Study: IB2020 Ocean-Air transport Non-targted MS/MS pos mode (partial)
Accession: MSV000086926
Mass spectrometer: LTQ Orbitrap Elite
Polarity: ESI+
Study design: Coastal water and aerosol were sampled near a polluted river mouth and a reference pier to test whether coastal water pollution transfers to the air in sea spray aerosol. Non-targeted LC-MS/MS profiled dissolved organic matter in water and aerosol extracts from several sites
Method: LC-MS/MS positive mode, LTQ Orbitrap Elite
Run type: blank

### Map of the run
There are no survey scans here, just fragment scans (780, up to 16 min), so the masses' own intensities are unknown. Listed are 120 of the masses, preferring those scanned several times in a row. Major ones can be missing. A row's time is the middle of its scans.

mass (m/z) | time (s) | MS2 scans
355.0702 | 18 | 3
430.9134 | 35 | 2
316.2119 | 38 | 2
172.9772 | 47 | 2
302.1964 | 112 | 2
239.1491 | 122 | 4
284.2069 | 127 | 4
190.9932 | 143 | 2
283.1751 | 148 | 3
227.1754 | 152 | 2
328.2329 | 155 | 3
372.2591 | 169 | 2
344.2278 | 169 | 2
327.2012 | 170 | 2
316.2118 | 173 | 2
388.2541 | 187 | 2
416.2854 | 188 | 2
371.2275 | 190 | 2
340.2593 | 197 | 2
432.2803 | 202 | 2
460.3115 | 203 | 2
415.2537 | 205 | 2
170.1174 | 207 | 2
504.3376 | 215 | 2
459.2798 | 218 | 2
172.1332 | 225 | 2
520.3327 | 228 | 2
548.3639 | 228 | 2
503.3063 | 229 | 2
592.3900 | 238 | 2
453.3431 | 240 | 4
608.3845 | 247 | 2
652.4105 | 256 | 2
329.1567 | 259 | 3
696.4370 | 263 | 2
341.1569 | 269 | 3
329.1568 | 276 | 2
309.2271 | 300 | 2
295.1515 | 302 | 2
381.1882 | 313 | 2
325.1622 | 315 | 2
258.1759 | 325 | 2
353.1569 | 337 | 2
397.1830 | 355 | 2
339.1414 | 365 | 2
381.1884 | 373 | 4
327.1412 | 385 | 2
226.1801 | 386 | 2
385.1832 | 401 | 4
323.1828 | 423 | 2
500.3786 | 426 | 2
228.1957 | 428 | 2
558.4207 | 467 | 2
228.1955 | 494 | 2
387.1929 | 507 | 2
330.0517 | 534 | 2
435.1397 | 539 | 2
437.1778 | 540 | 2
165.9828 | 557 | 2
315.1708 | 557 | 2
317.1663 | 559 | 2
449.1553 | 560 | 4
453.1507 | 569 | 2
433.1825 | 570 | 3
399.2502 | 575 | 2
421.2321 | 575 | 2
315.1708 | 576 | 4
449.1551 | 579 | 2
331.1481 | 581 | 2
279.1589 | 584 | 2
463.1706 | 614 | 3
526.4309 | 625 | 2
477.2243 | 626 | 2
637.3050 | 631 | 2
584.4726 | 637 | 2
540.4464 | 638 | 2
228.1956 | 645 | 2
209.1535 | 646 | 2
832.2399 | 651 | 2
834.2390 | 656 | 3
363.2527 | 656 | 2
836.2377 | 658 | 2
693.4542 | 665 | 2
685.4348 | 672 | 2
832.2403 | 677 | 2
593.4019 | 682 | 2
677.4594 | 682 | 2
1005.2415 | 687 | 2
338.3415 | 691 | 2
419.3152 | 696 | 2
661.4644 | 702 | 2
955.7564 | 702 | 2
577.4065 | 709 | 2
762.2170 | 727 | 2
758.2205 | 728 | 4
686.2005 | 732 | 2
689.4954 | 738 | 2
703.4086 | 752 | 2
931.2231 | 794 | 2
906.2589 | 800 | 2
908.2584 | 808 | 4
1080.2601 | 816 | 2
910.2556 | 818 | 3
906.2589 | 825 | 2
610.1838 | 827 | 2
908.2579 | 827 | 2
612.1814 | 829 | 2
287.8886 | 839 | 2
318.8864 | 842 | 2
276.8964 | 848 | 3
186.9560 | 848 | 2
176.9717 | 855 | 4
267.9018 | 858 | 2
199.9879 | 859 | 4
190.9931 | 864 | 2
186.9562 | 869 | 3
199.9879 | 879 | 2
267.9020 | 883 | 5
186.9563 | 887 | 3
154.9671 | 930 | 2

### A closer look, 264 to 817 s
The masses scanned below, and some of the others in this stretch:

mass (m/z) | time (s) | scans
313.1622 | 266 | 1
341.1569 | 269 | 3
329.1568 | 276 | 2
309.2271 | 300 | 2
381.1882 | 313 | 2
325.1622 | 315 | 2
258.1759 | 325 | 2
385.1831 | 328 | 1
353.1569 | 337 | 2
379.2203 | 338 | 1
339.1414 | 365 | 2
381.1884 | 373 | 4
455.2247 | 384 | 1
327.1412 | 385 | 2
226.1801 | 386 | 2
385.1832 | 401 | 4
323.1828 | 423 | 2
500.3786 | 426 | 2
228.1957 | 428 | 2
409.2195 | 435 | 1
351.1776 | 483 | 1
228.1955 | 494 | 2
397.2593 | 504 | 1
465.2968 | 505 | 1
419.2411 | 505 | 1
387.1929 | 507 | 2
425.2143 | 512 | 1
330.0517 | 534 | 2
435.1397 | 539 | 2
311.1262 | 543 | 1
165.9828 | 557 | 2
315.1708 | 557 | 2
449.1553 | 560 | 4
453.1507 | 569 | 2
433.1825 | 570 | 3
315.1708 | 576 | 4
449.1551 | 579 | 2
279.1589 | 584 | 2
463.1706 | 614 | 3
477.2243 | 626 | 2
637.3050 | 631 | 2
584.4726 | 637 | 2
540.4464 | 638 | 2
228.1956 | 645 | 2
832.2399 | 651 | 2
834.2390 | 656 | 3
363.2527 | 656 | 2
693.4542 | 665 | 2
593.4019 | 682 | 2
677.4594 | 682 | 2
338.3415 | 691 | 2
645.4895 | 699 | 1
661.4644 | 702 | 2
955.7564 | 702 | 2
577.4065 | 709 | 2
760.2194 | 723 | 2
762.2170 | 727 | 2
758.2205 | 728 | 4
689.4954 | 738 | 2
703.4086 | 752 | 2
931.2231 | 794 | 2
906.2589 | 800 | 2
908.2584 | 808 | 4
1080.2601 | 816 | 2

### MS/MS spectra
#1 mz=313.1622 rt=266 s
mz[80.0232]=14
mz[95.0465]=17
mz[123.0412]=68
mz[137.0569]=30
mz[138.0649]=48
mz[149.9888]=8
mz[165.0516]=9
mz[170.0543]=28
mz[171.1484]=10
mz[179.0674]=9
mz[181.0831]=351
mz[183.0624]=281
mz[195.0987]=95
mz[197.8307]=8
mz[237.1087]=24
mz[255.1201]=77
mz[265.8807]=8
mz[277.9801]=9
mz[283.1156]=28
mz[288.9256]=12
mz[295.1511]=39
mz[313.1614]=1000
Losses from the precursor: H2O to 295.1511. Assigned ions: 255.1201 C11H20NaO5+, 195.0987 C9H16NaO3+, 183.0624 C7H12NaO4+, 181.0831 C8H14NaO3+. Ion C14H26NaO6+, likely [M+Na]+ of C14H26O6; structure open.

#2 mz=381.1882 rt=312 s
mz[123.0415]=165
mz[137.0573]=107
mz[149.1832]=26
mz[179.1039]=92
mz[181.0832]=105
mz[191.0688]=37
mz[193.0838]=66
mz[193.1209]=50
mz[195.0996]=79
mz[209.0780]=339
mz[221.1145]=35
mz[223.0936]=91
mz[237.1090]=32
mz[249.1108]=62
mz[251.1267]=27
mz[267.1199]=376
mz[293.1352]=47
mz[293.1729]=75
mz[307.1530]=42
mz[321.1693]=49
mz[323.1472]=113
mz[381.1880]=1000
Peaks explained: 267.1199 C12H20NaO5+, 209.0780 C9H14NaO4+, 123.0415 C5H8NaO2+. Ion C18H30NaO7+, likely [M+Na]+ of C18H30O7; structure open.

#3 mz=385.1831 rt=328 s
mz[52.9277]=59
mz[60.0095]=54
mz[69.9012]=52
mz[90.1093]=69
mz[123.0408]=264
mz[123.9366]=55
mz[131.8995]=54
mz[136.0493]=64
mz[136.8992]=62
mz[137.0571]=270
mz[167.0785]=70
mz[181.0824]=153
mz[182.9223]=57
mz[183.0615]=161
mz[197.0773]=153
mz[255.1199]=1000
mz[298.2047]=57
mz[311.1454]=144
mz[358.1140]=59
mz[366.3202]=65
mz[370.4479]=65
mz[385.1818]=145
Assigned ions: 255.1199 C11H20NaO5+, 183.0615 C7H12NaO4+, 137.0571 C6H10NaO2+, 123.0408 C5H8NaO2+. Ion C17H30NaO8+, likely [M+Na]+ of C17H30O8; structure open.

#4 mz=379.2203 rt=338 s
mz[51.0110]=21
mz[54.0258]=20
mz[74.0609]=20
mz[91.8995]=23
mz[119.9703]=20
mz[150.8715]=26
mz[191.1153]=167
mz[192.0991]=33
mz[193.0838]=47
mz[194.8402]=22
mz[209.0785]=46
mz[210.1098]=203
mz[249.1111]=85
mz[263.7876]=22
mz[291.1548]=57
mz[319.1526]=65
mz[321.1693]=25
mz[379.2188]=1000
Fragment formulas: 210.1098 C9H17NNaO3+, 191.1153 C9H16N2NaO+. Ion C18H32N2NaO5+, likely [M+Na]+ of C18H32N2O5; structure open.

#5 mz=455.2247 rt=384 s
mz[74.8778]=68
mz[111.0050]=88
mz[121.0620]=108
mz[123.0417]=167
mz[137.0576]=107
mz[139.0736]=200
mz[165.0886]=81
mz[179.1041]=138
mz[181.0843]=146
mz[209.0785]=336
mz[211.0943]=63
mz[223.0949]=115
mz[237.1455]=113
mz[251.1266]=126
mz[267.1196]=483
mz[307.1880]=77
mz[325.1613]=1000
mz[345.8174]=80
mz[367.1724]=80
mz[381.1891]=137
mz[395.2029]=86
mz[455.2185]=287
Fragments: 325.1613 C15H26NaO6+, 267.1196 C12H20NaO5+, 209.0785 C9H14NaO4+. Ion C21H36NaO9+, likely [M+Na]+ of C21H36O9; structure open.

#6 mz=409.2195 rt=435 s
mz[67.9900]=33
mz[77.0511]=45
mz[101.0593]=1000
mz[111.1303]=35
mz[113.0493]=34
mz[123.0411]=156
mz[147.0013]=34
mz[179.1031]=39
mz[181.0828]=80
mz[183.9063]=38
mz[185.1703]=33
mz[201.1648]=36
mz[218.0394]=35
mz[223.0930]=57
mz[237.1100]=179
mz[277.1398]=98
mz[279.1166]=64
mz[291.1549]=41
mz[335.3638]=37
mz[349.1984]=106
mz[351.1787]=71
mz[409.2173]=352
Losses from the precursor: C2H4O2 to 349.1984. Peaks explained: 237.1100 C11H18NaO4+, 123.0411 C5H8NaO2+, 101.0593 C5H9O2+. Ion C20H34NaO7+, likely [M+Na]+ of C20H34O7; structure open.

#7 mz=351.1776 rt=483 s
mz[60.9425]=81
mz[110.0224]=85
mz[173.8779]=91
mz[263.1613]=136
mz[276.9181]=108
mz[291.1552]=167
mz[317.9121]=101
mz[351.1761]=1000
Losses from the precursor: C2H4O2 to 291.1552. Tentative composition C17H28NaO6+.

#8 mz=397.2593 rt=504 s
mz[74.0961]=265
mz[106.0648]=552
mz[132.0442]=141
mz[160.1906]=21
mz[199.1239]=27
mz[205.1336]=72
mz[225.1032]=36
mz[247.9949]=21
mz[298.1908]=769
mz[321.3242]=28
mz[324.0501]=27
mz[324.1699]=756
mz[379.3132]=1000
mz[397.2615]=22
Assigned product ions: 324.1699 C19H22N3O2+, 298.1908 C18H24N3O+, 106.0648 C7H8N+. The ion is C23H33N4O2+. Likely class: Benzene and substituted derivatives.

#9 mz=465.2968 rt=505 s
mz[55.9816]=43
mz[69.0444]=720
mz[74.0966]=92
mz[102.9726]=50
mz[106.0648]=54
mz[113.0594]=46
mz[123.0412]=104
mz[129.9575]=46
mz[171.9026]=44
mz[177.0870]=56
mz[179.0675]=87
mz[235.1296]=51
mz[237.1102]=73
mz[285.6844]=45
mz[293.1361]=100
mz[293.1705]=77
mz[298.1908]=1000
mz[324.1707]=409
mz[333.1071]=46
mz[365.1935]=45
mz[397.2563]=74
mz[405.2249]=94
Unassigned.

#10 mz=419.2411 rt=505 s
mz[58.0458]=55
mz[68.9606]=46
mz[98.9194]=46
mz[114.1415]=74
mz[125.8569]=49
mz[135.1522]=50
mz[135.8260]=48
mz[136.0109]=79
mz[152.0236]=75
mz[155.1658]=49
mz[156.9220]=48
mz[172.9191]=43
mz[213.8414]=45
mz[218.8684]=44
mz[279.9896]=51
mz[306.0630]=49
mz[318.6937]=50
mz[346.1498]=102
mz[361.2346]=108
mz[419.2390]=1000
The ion is C23H32N4NaO2+. Another ion of the same compound would help confirm this.

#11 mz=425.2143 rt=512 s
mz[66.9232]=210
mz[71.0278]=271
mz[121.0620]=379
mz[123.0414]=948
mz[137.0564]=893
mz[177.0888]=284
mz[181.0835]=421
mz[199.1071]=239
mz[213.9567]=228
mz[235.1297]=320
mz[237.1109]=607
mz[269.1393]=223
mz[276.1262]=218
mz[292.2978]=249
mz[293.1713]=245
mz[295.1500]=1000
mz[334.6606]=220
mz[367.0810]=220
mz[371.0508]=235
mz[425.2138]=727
Losses from the precursor: C5H8O4 to 293.1713. Ion C20H34NaO8+, likely [M+Na]+ of C20H34O8; structure open. This scan alone may not settle the call.

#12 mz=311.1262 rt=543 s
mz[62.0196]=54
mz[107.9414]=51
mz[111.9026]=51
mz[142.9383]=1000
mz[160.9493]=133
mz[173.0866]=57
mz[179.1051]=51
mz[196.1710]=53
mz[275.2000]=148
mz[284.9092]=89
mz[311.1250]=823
Tentative composition C14H28ClOS2+.

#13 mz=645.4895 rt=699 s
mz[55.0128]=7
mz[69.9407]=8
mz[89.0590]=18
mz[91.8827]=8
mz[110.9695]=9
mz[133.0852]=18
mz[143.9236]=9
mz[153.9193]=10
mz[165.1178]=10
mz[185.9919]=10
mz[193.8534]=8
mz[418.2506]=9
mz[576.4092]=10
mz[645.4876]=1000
Tentative composition C34H70NaO9+. Another ion of the same compound would help confirm this.

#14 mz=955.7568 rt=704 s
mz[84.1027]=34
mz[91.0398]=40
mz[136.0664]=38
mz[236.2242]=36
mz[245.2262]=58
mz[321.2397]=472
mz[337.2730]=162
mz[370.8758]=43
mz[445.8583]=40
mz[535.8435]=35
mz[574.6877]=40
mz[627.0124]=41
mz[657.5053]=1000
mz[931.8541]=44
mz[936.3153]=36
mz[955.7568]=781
Fragment formulas: 337.2730 C21H37O3+, 321.2397 C18H34NaO3+, 245.2262 C18H29+. Tentative composition C57H104NaO9+.

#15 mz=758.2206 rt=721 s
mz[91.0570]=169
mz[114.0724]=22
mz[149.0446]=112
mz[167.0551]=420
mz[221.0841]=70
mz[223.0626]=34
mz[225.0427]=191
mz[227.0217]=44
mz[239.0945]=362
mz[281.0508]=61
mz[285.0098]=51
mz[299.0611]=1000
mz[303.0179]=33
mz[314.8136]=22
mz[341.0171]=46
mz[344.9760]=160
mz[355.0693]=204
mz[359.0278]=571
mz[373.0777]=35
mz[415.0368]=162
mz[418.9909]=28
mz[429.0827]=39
Reads as siloxane background ion.

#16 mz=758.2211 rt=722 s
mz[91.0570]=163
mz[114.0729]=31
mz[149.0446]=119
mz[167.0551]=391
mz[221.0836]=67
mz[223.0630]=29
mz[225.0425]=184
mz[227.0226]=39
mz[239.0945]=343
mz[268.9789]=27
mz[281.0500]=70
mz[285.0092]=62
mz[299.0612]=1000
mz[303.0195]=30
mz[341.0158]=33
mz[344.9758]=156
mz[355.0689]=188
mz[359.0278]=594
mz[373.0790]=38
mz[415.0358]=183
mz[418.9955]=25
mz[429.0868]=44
Reads as siloxane background ion.

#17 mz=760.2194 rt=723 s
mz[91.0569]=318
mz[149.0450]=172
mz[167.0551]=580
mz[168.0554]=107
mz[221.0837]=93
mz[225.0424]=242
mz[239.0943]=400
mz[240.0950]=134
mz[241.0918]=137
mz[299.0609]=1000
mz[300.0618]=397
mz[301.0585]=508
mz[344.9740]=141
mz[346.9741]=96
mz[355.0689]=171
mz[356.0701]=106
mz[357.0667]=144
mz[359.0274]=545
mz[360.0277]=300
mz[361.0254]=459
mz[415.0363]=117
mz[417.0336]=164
Reads as siloxane background ion.

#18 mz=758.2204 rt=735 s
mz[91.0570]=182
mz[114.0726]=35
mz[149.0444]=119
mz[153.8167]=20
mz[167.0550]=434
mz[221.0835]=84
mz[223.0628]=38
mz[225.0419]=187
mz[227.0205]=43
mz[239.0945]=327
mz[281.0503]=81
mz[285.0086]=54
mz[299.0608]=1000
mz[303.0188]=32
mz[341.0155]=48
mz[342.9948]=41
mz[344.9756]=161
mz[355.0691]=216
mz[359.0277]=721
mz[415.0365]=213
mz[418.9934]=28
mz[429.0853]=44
Reads as siloxane background ion.

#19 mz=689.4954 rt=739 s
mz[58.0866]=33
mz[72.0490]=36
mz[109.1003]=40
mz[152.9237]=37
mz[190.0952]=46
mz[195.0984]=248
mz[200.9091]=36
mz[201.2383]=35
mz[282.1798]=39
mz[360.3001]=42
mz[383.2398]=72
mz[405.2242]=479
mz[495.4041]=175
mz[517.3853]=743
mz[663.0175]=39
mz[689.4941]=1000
Fragment formulas: 495.4041 C30H55O5+, 405.2242 C21H34NaO6+, 383.2398 C19H36NaO6+, 195.0984 C9H16NaO3+. Tentative composition C39H70NaO8+.

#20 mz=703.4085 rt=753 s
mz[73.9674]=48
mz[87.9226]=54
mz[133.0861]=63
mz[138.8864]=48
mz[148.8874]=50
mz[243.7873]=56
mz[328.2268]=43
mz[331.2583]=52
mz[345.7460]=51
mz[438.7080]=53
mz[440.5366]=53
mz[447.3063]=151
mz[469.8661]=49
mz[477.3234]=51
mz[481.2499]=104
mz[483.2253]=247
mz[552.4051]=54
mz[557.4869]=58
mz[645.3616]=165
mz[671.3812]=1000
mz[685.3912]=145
Losses from the precursor: CH4O to 671.3812.

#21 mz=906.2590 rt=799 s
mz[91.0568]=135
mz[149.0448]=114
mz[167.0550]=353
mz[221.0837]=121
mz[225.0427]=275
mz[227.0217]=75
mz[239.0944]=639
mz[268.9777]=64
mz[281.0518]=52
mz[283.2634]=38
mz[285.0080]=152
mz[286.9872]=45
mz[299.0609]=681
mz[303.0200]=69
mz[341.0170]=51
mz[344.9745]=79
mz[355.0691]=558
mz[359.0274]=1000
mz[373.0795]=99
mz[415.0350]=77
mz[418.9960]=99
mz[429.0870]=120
Reads as siloxane background ion.

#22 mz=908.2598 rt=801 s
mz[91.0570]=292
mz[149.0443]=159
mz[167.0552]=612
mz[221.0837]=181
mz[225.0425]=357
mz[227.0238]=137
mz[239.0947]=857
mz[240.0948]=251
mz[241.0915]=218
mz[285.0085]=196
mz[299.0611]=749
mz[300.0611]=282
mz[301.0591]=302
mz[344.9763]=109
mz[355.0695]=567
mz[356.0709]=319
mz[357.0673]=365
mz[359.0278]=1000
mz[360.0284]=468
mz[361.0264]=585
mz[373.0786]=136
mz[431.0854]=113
Reads as siloxane background ion.

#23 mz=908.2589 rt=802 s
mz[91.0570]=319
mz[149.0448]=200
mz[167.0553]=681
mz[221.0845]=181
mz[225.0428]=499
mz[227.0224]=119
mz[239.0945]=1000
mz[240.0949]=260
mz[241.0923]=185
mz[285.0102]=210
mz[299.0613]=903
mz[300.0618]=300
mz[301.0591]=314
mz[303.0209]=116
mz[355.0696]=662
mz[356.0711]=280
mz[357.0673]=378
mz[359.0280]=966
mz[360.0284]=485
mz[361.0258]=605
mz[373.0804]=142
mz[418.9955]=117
Reads as siloxane background ion.

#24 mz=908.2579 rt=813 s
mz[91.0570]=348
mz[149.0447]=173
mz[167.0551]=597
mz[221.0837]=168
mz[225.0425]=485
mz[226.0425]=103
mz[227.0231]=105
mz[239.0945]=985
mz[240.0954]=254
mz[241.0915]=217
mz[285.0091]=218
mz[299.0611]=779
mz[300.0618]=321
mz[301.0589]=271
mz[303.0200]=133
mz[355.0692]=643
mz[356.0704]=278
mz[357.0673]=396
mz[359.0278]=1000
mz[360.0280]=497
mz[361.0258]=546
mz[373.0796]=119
Reads as siloxane background ion.

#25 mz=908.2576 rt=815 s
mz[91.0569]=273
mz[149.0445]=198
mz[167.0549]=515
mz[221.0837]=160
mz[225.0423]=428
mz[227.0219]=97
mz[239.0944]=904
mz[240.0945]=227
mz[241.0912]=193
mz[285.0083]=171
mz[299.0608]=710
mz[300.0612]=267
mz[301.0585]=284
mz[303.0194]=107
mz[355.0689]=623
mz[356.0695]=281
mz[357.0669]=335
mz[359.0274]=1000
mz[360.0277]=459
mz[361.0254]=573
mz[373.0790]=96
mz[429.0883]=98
Reads as siloxane background ion.

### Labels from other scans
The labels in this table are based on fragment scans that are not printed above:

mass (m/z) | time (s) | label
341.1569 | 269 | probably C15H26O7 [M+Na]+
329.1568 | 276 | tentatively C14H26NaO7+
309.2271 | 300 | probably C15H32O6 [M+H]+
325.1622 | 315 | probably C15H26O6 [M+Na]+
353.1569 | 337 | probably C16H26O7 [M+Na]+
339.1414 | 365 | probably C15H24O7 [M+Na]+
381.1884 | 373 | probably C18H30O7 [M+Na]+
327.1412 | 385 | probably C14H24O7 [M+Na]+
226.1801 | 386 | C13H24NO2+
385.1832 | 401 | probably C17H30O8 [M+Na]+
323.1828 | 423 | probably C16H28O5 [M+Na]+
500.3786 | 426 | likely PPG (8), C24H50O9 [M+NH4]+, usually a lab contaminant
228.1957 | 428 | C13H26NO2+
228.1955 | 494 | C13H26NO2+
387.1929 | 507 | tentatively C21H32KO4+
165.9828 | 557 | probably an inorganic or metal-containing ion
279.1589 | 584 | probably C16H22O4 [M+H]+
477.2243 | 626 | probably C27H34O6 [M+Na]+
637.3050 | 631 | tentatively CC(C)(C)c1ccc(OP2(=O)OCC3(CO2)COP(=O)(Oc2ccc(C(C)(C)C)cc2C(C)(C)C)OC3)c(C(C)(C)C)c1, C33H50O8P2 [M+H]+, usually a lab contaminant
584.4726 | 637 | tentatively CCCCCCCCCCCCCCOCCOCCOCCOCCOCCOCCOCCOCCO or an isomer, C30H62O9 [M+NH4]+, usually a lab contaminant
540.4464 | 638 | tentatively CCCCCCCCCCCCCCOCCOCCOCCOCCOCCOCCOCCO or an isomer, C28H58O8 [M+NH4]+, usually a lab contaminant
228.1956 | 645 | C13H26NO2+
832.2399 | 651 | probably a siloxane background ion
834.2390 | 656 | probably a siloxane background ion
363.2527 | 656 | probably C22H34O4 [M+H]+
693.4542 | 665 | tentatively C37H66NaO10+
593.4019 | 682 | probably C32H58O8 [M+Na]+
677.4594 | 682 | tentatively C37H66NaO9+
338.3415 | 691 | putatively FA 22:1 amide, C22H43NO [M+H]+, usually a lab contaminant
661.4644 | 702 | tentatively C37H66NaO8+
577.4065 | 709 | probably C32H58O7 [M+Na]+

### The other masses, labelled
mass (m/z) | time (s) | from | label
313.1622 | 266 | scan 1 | probably C14H26O6 [M+Na]+
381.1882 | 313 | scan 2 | probably C18H30O7 [M+Na]+
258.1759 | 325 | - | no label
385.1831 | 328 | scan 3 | probably C17H30O8 [M+Na]+
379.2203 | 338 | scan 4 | probably C18H32N2O5 [M+Na]+
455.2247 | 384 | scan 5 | probably C21H36O9 [M+Na]+
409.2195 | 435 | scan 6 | probably C20H34O7 [M+Na]+
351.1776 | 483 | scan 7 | tentatively C17H28NaO6+
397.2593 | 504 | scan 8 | C23H33N4O2+
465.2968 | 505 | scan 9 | no label
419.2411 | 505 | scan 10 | probably C23H32N4NaO2+
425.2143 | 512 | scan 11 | probably C20H34O8 [M+Na]+
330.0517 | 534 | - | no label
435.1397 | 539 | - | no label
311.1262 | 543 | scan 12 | tentatively C14H28ClOS2+
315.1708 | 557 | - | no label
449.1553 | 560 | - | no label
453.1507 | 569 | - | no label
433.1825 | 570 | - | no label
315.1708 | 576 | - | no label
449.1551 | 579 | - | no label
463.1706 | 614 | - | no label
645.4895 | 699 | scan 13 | tentatively C34H70NaO9+
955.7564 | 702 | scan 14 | tentatively C57H104NaO9+
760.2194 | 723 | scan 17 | probably a siloxane background ion
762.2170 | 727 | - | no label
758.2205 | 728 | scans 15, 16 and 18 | probably a siloxane background ion
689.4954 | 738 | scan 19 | tentatively C39H70NaO8+
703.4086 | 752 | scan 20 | no label
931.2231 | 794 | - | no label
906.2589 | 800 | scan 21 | probably a siloxane background ion
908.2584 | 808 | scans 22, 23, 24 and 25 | probably a siloxane background ion
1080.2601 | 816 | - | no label